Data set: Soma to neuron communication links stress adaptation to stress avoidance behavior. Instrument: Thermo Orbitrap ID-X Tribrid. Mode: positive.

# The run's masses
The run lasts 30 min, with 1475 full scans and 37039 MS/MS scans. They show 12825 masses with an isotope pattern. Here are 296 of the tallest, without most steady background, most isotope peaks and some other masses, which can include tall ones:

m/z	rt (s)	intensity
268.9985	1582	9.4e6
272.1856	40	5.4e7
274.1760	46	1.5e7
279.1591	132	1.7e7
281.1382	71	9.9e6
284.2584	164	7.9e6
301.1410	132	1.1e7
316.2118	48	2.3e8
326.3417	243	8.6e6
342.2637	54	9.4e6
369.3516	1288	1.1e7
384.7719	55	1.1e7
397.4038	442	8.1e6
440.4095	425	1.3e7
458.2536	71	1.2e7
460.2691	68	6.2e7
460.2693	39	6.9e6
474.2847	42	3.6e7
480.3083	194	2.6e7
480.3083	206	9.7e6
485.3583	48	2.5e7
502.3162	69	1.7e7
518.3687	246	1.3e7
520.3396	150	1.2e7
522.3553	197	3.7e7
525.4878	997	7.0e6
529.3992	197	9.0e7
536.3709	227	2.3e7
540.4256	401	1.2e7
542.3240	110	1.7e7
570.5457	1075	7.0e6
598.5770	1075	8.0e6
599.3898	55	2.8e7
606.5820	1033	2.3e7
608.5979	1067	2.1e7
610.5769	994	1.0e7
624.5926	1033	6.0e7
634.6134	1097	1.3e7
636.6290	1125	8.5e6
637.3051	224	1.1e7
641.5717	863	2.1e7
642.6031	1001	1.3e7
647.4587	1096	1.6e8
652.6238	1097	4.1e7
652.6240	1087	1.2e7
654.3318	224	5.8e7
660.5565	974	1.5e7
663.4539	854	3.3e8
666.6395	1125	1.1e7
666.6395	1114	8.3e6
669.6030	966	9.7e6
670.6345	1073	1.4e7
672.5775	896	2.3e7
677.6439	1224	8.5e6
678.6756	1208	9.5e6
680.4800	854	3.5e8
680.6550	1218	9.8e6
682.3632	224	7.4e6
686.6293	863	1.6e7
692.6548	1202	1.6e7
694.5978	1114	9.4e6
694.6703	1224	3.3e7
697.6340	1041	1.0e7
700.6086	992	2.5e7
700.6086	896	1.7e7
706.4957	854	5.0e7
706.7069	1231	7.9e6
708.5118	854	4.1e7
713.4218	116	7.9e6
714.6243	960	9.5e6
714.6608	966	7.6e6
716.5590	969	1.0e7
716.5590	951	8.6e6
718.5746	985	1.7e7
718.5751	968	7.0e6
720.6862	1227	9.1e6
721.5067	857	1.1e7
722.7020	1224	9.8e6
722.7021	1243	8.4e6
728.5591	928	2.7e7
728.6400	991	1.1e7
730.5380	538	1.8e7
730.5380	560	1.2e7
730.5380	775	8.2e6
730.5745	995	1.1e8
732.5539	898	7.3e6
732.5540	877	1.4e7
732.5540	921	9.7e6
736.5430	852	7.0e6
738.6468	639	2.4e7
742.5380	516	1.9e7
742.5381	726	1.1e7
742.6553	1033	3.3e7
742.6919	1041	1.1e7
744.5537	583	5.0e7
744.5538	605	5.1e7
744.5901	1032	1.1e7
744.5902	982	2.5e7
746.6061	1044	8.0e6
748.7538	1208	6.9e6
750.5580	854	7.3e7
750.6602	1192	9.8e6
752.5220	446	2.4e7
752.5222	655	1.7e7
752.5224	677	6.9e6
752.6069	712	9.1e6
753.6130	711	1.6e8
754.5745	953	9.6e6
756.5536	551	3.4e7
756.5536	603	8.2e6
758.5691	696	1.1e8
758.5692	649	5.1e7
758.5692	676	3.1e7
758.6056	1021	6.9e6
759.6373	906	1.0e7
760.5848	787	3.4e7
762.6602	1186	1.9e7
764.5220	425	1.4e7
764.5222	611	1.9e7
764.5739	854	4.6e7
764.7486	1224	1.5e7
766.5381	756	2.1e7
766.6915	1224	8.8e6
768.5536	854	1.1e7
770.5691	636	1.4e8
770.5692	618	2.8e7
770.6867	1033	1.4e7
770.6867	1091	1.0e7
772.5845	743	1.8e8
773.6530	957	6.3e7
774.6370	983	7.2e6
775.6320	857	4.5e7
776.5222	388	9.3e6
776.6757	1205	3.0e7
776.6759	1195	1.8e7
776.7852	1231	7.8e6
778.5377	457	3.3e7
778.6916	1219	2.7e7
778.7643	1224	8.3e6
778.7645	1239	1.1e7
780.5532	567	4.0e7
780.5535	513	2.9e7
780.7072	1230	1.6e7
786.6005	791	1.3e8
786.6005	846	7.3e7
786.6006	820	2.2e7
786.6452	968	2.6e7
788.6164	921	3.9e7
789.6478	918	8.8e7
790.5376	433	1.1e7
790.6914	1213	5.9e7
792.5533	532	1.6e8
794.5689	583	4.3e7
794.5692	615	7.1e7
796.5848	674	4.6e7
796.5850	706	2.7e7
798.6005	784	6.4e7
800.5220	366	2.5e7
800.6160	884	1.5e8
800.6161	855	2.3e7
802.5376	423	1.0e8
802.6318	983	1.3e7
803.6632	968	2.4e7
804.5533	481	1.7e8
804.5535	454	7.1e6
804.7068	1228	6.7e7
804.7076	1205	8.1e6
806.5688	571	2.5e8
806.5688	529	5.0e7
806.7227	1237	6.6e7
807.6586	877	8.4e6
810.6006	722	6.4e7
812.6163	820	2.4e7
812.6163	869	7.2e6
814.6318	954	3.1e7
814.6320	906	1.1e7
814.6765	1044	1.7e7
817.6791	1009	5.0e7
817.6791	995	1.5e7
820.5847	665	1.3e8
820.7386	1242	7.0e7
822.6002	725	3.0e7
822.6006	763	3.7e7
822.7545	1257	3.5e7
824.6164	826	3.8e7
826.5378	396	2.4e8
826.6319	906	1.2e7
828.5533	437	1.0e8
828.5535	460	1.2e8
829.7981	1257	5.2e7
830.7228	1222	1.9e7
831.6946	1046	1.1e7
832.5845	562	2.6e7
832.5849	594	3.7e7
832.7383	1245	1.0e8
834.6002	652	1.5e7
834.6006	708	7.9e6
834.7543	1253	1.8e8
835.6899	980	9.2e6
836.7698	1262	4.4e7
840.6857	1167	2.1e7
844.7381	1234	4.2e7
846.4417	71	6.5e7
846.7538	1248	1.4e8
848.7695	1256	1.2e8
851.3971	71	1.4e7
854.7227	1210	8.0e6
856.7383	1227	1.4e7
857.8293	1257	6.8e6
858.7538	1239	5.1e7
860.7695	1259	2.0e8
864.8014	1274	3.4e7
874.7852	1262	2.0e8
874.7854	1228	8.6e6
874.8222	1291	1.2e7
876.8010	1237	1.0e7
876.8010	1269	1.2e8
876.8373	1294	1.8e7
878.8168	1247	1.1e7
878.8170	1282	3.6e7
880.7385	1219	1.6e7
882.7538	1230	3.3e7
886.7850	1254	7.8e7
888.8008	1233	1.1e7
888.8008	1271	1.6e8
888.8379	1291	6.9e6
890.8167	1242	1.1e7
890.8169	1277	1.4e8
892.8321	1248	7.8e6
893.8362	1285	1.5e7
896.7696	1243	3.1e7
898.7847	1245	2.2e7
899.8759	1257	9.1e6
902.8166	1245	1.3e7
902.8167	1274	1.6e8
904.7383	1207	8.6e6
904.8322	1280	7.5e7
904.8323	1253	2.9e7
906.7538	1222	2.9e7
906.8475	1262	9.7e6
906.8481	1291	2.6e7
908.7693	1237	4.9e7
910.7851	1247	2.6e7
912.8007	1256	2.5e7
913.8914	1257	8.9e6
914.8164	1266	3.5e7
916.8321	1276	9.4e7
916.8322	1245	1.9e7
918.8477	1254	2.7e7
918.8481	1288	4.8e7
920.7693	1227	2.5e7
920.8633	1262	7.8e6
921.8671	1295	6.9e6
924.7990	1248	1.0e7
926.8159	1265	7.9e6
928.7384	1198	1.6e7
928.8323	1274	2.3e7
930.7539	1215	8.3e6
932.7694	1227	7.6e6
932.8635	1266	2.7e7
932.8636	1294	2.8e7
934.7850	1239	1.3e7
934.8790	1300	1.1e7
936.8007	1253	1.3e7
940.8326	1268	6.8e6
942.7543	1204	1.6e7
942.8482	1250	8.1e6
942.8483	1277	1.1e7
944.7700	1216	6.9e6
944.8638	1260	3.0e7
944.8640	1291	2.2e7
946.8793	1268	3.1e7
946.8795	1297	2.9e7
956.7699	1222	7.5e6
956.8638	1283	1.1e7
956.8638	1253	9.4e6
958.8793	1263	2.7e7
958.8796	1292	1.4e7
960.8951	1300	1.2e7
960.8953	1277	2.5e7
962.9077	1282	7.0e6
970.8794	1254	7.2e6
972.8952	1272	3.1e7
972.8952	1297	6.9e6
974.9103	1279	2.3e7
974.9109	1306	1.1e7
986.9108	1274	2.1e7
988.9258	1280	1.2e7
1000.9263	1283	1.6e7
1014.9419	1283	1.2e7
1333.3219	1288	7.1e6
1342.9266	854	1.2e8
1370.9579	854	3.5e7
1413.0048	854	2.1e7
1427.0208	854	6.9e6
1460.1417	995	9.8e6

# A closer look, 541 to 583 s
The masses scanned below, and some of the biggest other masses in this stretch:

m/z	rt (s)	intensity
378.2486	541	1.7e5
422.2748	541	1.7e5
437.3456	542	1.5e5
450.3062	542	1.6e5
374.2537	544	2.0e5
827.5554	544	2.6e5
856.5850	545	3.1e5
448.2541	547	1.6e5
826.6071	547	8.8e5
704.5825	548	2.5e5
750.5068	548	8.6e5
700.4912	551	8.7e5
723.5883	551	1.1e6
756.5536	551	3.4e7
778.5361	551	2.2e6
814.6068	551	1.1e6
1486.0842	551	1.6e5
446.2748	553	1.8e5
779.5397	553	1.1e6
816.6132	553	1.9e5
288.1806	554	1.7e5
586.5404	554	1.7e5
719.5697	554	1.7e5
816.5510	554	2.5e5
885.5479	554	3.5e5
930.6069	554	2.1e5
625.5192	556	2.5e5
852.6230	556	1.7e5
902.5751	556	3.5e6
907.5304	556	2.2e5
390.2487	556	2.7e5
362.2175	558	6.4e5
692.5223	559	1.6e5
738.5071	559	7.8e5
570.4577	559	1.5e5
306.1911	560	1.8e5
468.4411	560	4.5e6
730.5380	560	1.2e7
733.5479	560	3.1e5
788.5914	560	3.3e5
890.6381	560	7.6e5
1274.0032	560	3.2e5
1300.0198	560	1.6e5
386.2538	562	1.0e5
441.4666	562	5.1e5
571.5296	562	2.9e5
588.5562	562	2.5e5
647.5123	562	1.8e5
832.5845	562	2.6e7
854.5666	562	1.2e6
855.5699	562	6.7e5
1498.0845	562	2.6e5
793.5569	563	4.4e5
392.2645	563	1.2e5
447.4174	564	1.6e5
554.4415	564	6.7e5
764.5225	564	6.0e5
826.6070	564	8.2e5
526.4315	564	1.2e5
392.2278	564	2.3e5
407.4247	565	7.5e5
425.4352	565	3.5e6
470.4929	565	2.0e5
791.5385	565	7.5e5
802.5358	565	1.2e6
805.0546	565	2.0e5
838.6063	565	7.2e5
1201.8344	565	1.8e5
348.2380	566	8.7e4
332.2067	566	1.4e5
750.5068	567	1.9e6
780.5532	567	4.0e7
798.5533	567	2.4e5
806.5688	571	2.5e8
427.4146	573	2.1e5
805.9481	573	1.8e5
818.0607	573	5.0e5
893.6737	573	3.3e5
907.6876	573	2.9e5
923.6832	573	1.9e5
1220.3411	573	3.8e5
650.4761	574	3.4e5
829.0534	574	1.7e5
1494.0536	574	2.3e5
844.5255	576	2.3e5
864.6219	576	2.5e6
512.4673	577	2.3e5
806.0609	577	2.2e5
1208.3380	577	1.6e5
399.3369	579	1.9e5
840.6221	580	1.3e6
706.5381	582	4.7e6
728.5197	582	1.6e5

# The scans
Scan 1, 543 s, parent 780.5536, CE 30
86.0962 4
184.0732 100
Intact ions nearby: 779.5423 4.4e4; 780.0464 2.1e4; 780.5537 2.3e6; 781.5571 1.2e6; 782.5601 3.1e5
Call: Likely formula C44H78NO8P ([M+H]+, ion C44H79NO8P+). Confidence 1.00. Likely class: Glycerophospholipids.

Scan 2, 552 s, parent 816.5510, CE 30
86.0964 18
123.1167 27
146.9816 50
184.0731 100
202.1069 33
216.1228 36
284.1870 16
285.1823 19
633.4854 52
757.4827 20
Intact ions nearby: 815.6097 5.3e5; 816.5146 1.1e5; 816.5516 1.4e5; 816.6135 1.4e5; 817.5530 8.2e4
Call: Composition C45H80NNaO8P+; not identified further. Confidence 0.98. Likely class: Glycerophospholipids. This ion alone may not settle the call.

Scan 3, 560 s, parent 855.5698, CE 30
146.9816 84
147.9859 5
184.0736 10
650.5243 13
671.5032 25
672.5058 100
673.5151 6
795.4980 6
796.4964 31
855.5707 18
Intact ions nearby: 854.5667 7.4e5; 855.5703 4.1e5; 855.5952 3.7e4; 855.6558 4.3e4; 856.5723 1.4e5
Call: Likely the lipid PC 40:7 (C48H82NO8P, [M+Na]+). The selected precursor is its M+1 isotope peak. Confidence 0.81.

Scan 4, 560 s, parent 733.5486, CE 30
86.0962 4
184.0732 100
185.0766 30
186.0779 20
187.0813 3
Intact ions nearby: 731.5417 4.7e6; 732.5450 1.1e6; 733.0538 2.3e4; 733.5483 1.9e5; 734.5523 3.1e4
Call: Composition C39H78N2O8P+; not identified further. This ion alone may not settle the call. Confidence 0.93.

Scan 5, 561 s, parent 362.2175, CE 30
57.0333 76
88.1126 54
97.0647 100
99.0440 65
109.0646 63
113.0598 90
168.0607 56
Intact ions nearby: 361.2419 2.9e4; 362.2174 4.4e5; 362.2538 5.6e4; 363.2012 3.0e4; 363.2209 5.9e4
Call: Best ion formula, uncertain: C17H32NO7+. A better scan would help confirm this. Confidence 0.83.

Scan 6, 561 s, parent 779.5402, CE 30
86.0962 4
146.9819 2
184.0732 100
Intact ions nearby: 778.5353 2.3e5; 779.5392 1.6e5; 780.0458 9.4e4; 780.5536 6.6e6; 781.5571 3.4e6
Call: Best ion formula, uncertain: C42H78NNaO8P+. Confidence 0.83. Likely class: Glycerophospholipids. The selected precursor is its M+1 isotope peak.

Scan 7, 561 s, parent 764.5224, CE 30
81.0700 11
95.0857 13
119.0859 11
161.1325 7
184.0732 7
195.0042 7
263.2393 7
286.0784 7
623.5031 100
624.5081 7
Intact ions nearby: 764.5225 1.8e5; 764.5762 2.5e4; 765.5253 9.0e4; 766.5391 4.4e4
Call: Composition C43H75NO8P+; not identified further. Confidence 0.98. Likely class: Glycerophospholipids. A better scan would help confirm this.

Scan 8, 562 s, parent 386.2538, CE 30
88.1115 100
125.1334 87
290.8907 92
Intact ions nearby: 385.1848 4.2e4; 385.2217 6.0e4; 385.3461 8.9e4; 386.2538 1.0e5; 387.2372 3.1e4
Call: Best ion formula, uncertain: C20H36NO6+. A better scan would help confirm this.

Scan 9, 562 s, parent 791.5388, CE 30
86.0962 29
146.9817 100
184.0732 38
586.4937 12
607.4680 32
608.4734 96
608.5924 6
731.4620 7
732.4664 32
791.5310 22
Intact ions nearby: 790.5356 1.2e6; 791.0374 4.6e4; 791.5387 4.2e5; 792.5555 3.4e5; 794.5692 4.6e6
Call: Best ion formula, uncertain: C43H78NNaO8P+.

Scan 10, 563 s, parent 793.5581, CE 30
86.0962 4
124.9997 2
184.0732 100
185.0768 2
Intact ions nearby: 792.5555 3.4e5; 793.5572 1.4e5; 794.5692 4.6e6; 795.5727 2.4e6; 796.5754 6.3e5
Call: Best ion formula, uncertain: C45H79NO8P+.

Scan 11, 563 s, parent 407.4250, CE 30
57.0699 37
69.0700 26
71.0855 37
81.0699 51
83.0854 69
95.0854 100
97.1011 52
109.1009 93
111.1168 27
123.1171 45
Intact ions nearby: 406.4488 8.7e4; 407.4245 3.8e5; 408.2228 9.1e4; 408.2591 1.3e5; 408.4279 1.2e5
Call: Composition C28H55O+; not identified further. Confidence 0.97.
Structure candidates for C28H54O [M+H]+, most likely first:
  octacosa-19,22-dien-10-ol, CCCCCC=CCC=CCCCCCCCCC(O)CCCCCCCCC 0.09
  octacosa-19,22-dien-11-ol, CCCCCC=CCC=CCCCCCCCC(O)CCCCCCCCCC 0.05
  CCCCCCCCC=CCCCCCCCCCCCCCCCCC(C)=O (in silico) 0.03
  not listed 0.83

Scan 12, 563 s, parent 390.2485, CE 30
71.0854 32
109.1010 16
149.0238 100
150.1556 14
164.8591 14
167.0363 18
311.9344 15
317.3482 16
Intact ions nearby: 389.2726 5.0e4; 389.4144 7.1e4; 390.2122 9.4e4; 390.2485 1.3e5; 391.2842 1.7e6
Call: Fragments with one fitting formula: 109.1010 C8H13+, 71.0854 C5H11+. The spectrum may be mixed.

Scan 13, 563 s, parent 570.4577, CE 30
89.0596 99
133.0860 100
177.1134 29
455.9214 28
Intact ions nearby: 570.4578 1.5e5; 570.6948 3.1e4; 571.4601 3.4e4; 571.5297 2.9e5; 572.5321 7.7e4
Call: Composition C29H64NO9+; not identified further. Confidence 0.92. Likely class: Organooxygen compounds. A better scan would help confirm this.
Structure candidates for C29H60O9 [M+NH4]+, most likely first:
  CCCCCCCCCCCCCOCCOCCOCCOCCOCCOCCOCCOCCO 0.21
  CCCCCCCCOCCOCCOCCOCCOCCOCCOCCOCCOCCCCC 0.09
  not listed 0.70

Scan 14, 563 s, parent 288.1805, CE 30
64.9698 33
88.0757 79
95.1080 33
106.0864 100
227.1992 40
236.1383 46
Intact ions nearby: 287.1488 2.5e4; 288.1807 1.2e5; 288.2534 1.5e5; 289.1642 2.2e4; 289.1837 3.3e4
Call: Composition C14H26NO5+; not identified further. A better scan would help confirm this. Confidence 0.96. The spectrum may be mixed.

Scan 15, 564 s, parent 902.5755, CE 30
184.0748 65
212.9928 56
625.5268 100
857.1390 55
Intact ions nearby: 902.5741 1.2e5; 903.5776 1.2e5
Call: Best ion formula, uncertain: C47H85NO13P+. A better scan would help confirm this. Confidence 0.70.

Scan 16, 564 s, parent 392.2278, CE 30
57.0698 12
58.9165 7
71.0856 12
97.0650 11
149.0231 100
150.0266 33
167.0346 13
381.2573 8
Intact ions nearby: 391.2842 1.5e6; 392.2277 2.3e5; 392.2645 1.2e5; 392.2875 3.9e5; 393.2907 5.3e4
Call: Best ion formula, uncertain: C18H34NO8+. The call may need more than this one scan. Confidence 0.73. The spectrum may be mixed.

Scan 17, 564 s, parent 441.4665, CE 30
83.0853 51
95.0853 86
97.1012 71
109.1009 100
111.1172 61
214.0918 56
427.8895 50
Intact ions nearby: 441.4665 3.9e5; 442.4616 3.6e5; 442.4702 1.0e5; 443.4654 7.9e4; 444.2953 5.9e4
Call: Best ion formula, uncertain: C29H61O2+. A better scan would help confirm this. Confidence 0.70.
Structure candidates for C29H60O2 [M+H]+, most likely first:
  Erythro-6,8-nonacosanediol, CCCCCCCCCCCCCCCCCCCCCC(O)CC(O)CCCCC 0.05
  nonacosane-10,11-diol, CCCCCCCCCCCCCCCCCCC(O)C(O)CCCCCCCCC 0.04
  nonacosane-1,10-diol, CCCCCCCCCCCCCCCCCCCC(O)CCCCCCCCCO 0.03
  nonacosane-1,1-diol, CCCCCCCCCCCCCCCCCCCCCCCCCCCCC(O)O 0.03
  not listed 0.85

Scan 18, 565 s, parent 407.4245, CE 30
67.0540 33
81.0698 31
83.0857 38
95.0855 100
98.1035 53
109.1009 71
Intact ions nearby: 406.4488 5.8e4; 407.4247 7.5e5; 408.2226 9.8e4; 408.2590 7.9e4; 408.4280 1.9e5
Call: Best ion formula, uncertain: C28H55O+. Confidence 0.52.
Structure candidates for C28H54O [M+H]+, most likely first:
  octacosa-19,22-dien-11-ol, CCCCCC=CCC=CCCCCCCCC(O)CCCCCCCCCC 0.16
  octacosa-19,22-dien-10-ol, CCCCCC=CCC=CCCCCCCCCC(O)CCCCCCCCC 0.06
  not listed 0.78

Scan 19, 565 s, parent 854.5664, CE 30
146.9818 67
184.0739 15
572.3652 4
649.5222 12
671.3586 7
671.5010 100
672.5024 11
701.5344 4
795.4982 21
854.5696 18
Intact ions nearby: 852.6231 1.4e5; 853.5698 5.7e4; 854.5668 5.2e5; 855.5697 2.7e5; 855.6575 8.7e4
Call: Likely formula C48H82NO8P ([M+Na]+, ion C48H82NNaO8P+). Confidence 0.86. Likely class: Glycerophospholipids.

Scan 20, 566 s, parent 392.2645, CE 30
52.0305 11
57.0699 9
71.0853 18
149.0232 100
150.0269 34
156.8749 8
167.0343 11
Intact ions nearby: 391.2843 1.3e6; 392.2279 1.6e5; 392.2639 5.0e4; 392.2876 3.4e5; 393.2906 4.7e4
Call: Best ion formula, uncertain: C19H38NO7+. The call may need more than this one scan. Confidence 0.67. The spectrum may be mixed.

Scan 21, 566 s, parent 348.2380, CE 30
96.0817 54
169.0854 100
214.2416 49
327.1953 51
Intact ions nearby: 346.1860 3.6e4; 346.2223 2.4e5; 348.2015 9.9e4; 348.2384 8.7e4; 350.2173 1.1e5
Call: Best ion formula, uncertain: C17H34NO6+. The spectrum may be mixed.

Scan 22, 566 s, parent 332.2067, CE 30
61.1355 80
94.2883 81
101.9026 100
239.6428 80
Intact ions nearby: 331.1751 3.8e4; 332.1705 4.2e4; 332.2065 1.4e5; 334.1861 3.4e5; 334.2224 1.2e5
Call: Composition C16H30NO6+; not identified further. A better scan would help confirm this. Much of the strong signal is not assigned to this ion.

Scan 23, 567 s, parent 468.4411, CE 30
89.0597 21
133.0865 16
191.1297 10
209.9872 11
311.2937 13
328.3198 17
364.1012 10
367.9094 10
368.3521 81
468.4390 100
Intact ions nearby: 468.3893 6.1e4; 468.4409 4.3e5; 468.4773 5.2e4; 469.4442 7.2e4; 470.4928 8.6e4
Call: Fragments: 368.3521 C23H46NO2+, 328.3198 C20H42NO2+, 311.2937 C20H39O2+. Best ion formula, uncertain: C29H58NO3+. Confidence 0.54.
Structure candidates for C29H57NO3 [M+H]+, most likely first:
  CCCCCCCCCCCCCCCCCC(=O)OCCN1C(C)(C)CC(O)CC1(C)C 0.15
  not listed 0.85

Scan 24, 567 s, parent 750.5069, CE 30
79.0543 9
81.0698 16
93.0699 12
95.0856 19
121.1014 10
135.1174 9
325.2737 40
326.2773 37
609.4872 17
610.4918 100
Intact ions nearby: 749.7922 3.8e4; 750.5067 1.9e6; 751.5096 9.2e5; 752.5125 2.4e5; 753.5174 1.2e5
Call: Composition C42H73NO8P+; not identified further.

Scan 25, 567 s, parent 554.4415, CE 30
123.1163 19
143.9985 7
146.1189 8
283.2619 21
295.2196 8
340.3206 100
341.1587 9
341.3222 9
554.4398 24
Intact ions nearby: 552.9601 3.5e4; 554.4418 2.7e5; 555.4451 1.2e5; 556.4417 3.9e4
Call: Composition C32H60NO6+; not identified further. Confidence 0.94. Likely class: Fatty Acyls. A better scan would help confirm this.

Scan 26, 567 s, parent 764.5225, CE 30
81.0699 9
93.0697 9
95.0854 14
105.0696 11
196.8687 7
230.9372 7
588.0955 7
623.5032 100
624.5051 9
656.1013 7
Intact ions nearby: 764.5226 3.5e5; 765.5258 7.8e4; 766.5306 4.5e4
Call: Composition C43H75NO8P+; not identified further. Confidence 0.98. Likely class: Glycerophospholipids. A better scan would help confirm this.

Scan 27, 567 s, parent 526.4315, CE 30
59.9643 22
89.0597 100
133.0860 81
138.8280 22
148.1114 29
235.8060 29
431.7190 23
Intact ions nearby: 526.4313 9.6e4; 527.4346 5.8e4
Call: Best ion formula, uncertain: C27H60NO8+. Confidence 0.52.

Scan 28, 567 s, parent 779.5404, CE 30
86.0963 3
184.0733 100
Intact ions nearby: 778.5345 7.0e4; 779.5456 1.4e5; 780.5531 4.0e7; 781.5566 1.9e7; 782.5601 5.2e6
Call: Best ion formula, uncertain: C42H78NNaO8P+. Confidence 0.79. Likely class: Glycerophospholipids. The selected precursor is its M+1 isotope peak.

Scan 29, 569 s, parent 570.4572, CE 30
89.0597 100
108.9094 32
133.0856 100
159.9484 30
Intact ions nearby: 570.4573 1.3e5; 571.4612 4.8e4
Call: Best ion formula, uncertain: C29H64NO9+. Confidence 0.62.

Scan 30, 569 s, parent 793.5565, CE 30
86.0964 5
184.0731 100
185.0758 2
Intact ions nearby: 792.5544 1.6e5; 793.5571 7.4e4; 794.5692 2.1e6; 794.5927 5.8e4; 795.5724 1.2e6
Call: Likely formula C45H78NO8P ([M+H]+, ion C45H79NO8P+). Confidence 0.78. Likely class: Glycerophospholipids. The selected precursor is its M+1 isotope peak.

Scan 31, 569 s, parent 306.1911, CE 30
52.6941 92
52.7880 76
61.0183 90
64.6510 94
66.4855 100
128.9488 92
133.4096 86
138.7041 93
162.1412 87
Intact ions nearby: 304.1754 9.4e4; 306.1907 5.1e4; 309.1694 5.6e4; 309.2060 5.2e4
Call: Best ion formula, uncertain: C14H28NO6+. A better scan would help confirm this. Much of the strong signal is not assigned to this ion.

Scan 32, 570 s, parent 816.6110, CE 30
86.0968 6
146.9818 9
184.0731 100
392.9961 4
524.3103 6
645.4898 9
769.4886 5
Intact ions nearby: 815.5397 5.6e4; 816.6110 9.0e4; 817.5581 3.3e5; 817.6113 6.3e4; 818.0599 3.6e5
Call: Best ion formula, uncertain: C45H87NO9P+. Confidence 0.79. Likely class: Glycerophospholipids. A better scan would help confirm this.

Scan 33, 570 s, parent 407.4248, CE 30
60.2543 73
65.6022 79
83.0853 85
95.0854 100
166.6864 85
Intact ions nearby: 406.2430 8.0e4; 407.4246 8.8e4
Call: Best ion formula, uncertain: C28H55O+. This ion alone may not settle the call. Much of the strong signal is not assigned to this ion.

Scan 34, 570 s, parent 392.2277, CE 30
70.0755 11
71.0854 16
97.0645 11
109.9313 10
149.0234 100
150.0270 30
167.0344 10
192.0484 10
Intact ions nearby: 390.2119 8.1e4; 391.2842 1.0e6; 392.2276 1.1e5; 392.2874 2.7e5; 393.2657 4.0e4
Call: Tentatively CCC=CCC1C(CC(=O)O)CCC1OC1OC(CO)C(O)C(O)C1O or a related isomer (C18H30O8, [M+NH4]+). The call may need more than this one scan. Confidence 0.51. The spectrum may be mixed.
Structure candidates for C18H30O8 [M+NH4]+, most likely first:
  CCC=CCC1C(CC(=O)O)CCC1OC1OC(CO)C(O)C(O)C1O 0.27
  CCC=CCC1CCC(OC2OC(CO)C(O)C(O)C2O)C1CC(=O)O 0.04
  not listed 0.69

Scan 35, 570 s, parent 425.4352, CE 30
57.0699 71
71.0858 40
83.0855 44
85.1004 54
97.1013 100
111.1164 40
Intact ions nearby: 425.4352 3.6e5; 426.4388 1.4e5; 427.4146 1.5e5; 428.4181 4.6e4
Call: Likely formula C28H56O2 ([M+H]+, ion C28H57O2+). Confidence 0.83. Likely class: Fatty Acyls.
Structure candidates for C28H56O2 [M+H]+, most likely first:
  octacosanoate, CCCCCCCCCCCCCCCCCCCCCCCCCCCC(=O)O 0.15
  ethyl hexacosanoate, CCCCCCCCCCCCCCCCCCCCCCCCCC(=O)OCC 0.05
  octacos-10-ene-1,12-diol, CCCCCCCCCCCCCCCCC(O)C=CCCCCCCCCCO 0.04
  not listed 0.76

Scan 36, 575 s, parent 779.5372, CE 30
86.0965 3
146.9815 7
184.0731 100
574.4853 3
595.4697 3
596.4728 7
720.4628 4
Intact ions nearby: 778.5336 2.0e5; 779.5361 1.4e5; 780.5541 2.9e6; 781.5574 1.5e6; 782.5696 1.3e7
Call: Best ion formula, uncertain: C42H78NNaO8P+. The selected precursor is its M+1 isotope peak. Confidence 0.56.

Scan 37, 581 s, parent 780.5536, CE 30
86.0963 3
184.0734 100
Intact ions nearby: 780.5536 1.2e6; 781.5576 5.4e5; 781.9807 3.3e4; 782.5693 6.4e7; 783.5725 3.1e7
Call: Likely formula C44H78NO8P ([M+H]+, ion C44H79NO8P+). Confidence 1.00. Likely class: Glycerophospholipids.

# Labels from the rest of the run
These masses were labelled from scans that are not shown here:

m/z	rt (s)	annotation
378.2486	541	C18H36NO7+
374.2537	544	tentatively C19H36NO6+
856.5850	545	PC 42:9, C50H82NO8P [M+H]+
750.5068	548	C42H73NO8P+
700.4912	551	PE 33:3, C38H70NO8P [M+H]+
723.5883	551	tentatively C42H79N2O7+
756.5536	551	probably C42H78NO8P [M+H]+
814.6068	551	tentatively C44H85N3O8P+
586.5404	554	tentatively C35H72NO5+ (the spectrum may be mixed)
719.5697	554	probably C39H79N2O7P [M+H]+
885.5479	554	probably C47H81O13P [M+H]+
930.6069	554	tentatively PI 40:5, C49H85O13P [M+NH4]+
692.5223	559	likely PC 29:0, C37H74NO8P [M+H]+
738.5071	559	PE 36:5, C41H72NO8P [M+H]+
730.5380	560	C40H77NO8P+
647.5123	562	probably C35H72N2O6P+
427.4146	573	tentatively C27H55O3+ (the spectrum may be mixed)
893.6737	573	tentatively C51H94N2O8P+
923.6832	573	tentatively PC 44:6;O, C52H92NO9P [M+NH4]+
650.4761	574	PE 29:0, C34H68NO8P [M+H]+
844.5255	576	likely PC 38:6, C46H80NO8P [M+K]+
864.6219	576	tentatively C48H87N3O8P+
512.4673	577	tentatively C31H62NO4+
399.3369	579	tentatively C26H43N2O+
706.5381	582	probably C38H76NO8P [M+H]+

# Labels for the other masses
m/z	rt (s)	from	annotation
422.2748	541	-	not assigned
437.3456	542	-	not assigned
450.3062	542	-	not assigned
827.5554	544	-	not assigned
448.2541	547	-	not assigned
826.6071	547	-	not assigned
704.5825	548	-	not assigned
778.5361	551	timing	probably [M+Na]+ of the molecule that gives 756.5536 (C42H78NO8P)
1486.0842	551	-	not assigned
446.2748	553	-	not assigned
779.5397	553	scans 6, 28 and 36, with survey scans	probably an isotope peak of 778.5361
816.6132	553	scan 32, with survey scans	probably an isotope peak of 814.6068, and not the ion that its scan alone suggests
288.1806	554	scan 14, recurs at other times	probably C14H26NO5+ (the spectrum may be mixed) (perhaps background, or a peak's tail)
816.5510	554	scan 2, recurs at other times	probably C45H80NNaO8P+ (perhaps background, or a peak's tail)
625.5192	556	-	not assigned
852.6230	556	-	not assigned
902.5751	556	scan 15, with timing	probably [M+NH4]+ of the molecule that gives 885.5479 (C47H81O13P)
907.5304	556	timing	probably [M+Na]+ of the molecule that gives 885.5479 (C47H81O13P)
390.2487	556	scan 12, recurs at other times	not assigned (perhaps background, or a peak's tail)
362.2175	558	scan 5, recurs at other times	tentatively C17H32NO7+ (perhaps background, or a peak's tail)
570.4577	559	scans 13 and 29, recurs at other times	probably C29H64NO9+ (perhaps background, or a peak's tail)
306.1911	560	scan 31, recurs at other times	tentatively C14H28NO6+ (the spectrum may be mixed) (perhaps background, or a peak's tail)
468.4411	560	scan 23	tentatively C29H58NO3+
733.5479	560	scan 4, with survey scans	probably an isotope peak of 730.5380, and not the ion that its scan alone suggests
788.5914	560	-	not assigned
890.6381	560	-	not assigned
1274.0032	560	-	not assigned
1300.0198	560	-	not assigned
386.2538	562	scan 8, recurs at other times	tentatively C20H36NO6+ (perhaps background, or a peak's tail)
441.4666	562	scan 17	tentatively C29H61O2+
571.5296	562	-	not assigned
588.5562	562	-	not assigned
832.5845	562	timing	probably [M+H]+ of the molecule that gives 854.5666 (C48H82NO8P)
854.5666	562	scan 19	probably C48H82NO8P [M+Na]+
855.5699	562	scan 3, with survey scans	probably an isotope peak of 854.5666
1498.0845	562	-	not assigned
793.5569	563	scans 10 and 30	perhaps an isotope peak of C45H79NO8P+
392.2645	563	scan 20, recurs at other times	tentatively C19H38NO7+ (the spectrum may be mixed) (perhaps background, or a peak's tail)
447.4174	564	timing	probably [M+Na]+ of the molecule that gives 425.4352 (C28H56O2)
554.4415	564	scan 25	probably C32H60NO6+
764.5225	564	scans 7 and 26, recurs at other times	probably C43H75NO8P+ (perhaps background, or a peak's tail)
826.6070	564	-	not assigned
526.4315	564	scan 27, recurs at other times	tentatively C27H60NO8+ (perhaps background, or a peak's tail)
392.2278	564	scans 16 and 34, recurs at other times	tentatively CCC=CCC1C(CC(=O)O)CCC1OC1OC(CO)C(O)C(O)C1O or an isomer, C18H30O8 [M+NH4]+ (the spectrum may be mixed) (perhaps background, or a peak's tail)
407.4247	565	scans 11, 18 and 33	C28H55O+
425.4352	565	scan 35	probably C28H56O2 [M+H]+
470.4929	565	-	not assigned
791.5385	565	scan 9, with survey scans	probably an isotope peak of 790.5354
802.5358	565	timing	probably [M+Na]+ of the molecule that gives 780.5532 (C44H78NO8P)
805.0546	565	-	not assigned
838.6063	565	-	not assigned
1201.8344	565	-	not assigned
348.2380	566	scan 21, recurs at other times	tentatively C17H34NO6+ (the spectrum may be mixed) (perhaps background, or a peak's tail)
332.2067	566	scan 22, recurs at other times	probably C16H30NO6+ (the spectrum may be mixed) (perhaps background, or a peak's tail)
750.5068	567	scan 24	probably C42H73NO8P+
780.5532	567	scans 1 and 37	probably C44H78NO8P [M+H]+
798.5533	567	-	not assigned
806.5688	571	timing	probably [M+H]+ of the molecule that gives 844.5255 (likely PC 38:6)
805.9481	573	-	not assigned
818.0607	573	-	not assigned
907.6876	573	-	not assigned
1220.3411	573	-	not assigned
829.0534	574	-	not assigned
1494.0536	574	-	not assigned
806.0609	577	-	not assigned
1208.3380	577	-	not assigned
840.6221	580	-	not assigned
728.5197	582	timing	probably [M+Na]+ of the molecule that gives 706.5381 (C38H76NO8P)

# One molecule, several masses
- At 551 s, 2 masses probably come from one molecule, C42H78NO8P: 756.5536 [M+H]+ and 778.5361 [M+Na]+.
- At 554 s, 3 masses probably come from one molecule, C47H81O13P: 885.5479 [M+H]+, 907.5304 [M+Na]+ and 902.5751 [M+NH4]+.
- At 562 s, 2 masses probably come from one molecule, C48H82NO8P: 854.5666 [M+Na]+ and 832.5845 [M+H]+.
- At 565 s, 2 masses probably come from one molecule, C28H56O2: 425.4352 [M+H]+ and 447.4174 [M+Na]+.
- At 567 s, 2 masses probably come from one molecule, C44H78NO8P: 780.5532 [M+H]+ and 802.5358 [M+Na]+.
- At 576 s, 2 masses probably come from one molecule, likely PC 38:6 (C46H80NO8P): 844.5255 [M+K]+ and 806.5688 [M+H]+.
- At 582 s, 2 masses probably come from one molecule, C38H76NO8P: 706.5381 [M+H]+ and 728.5197 [M+Na]+.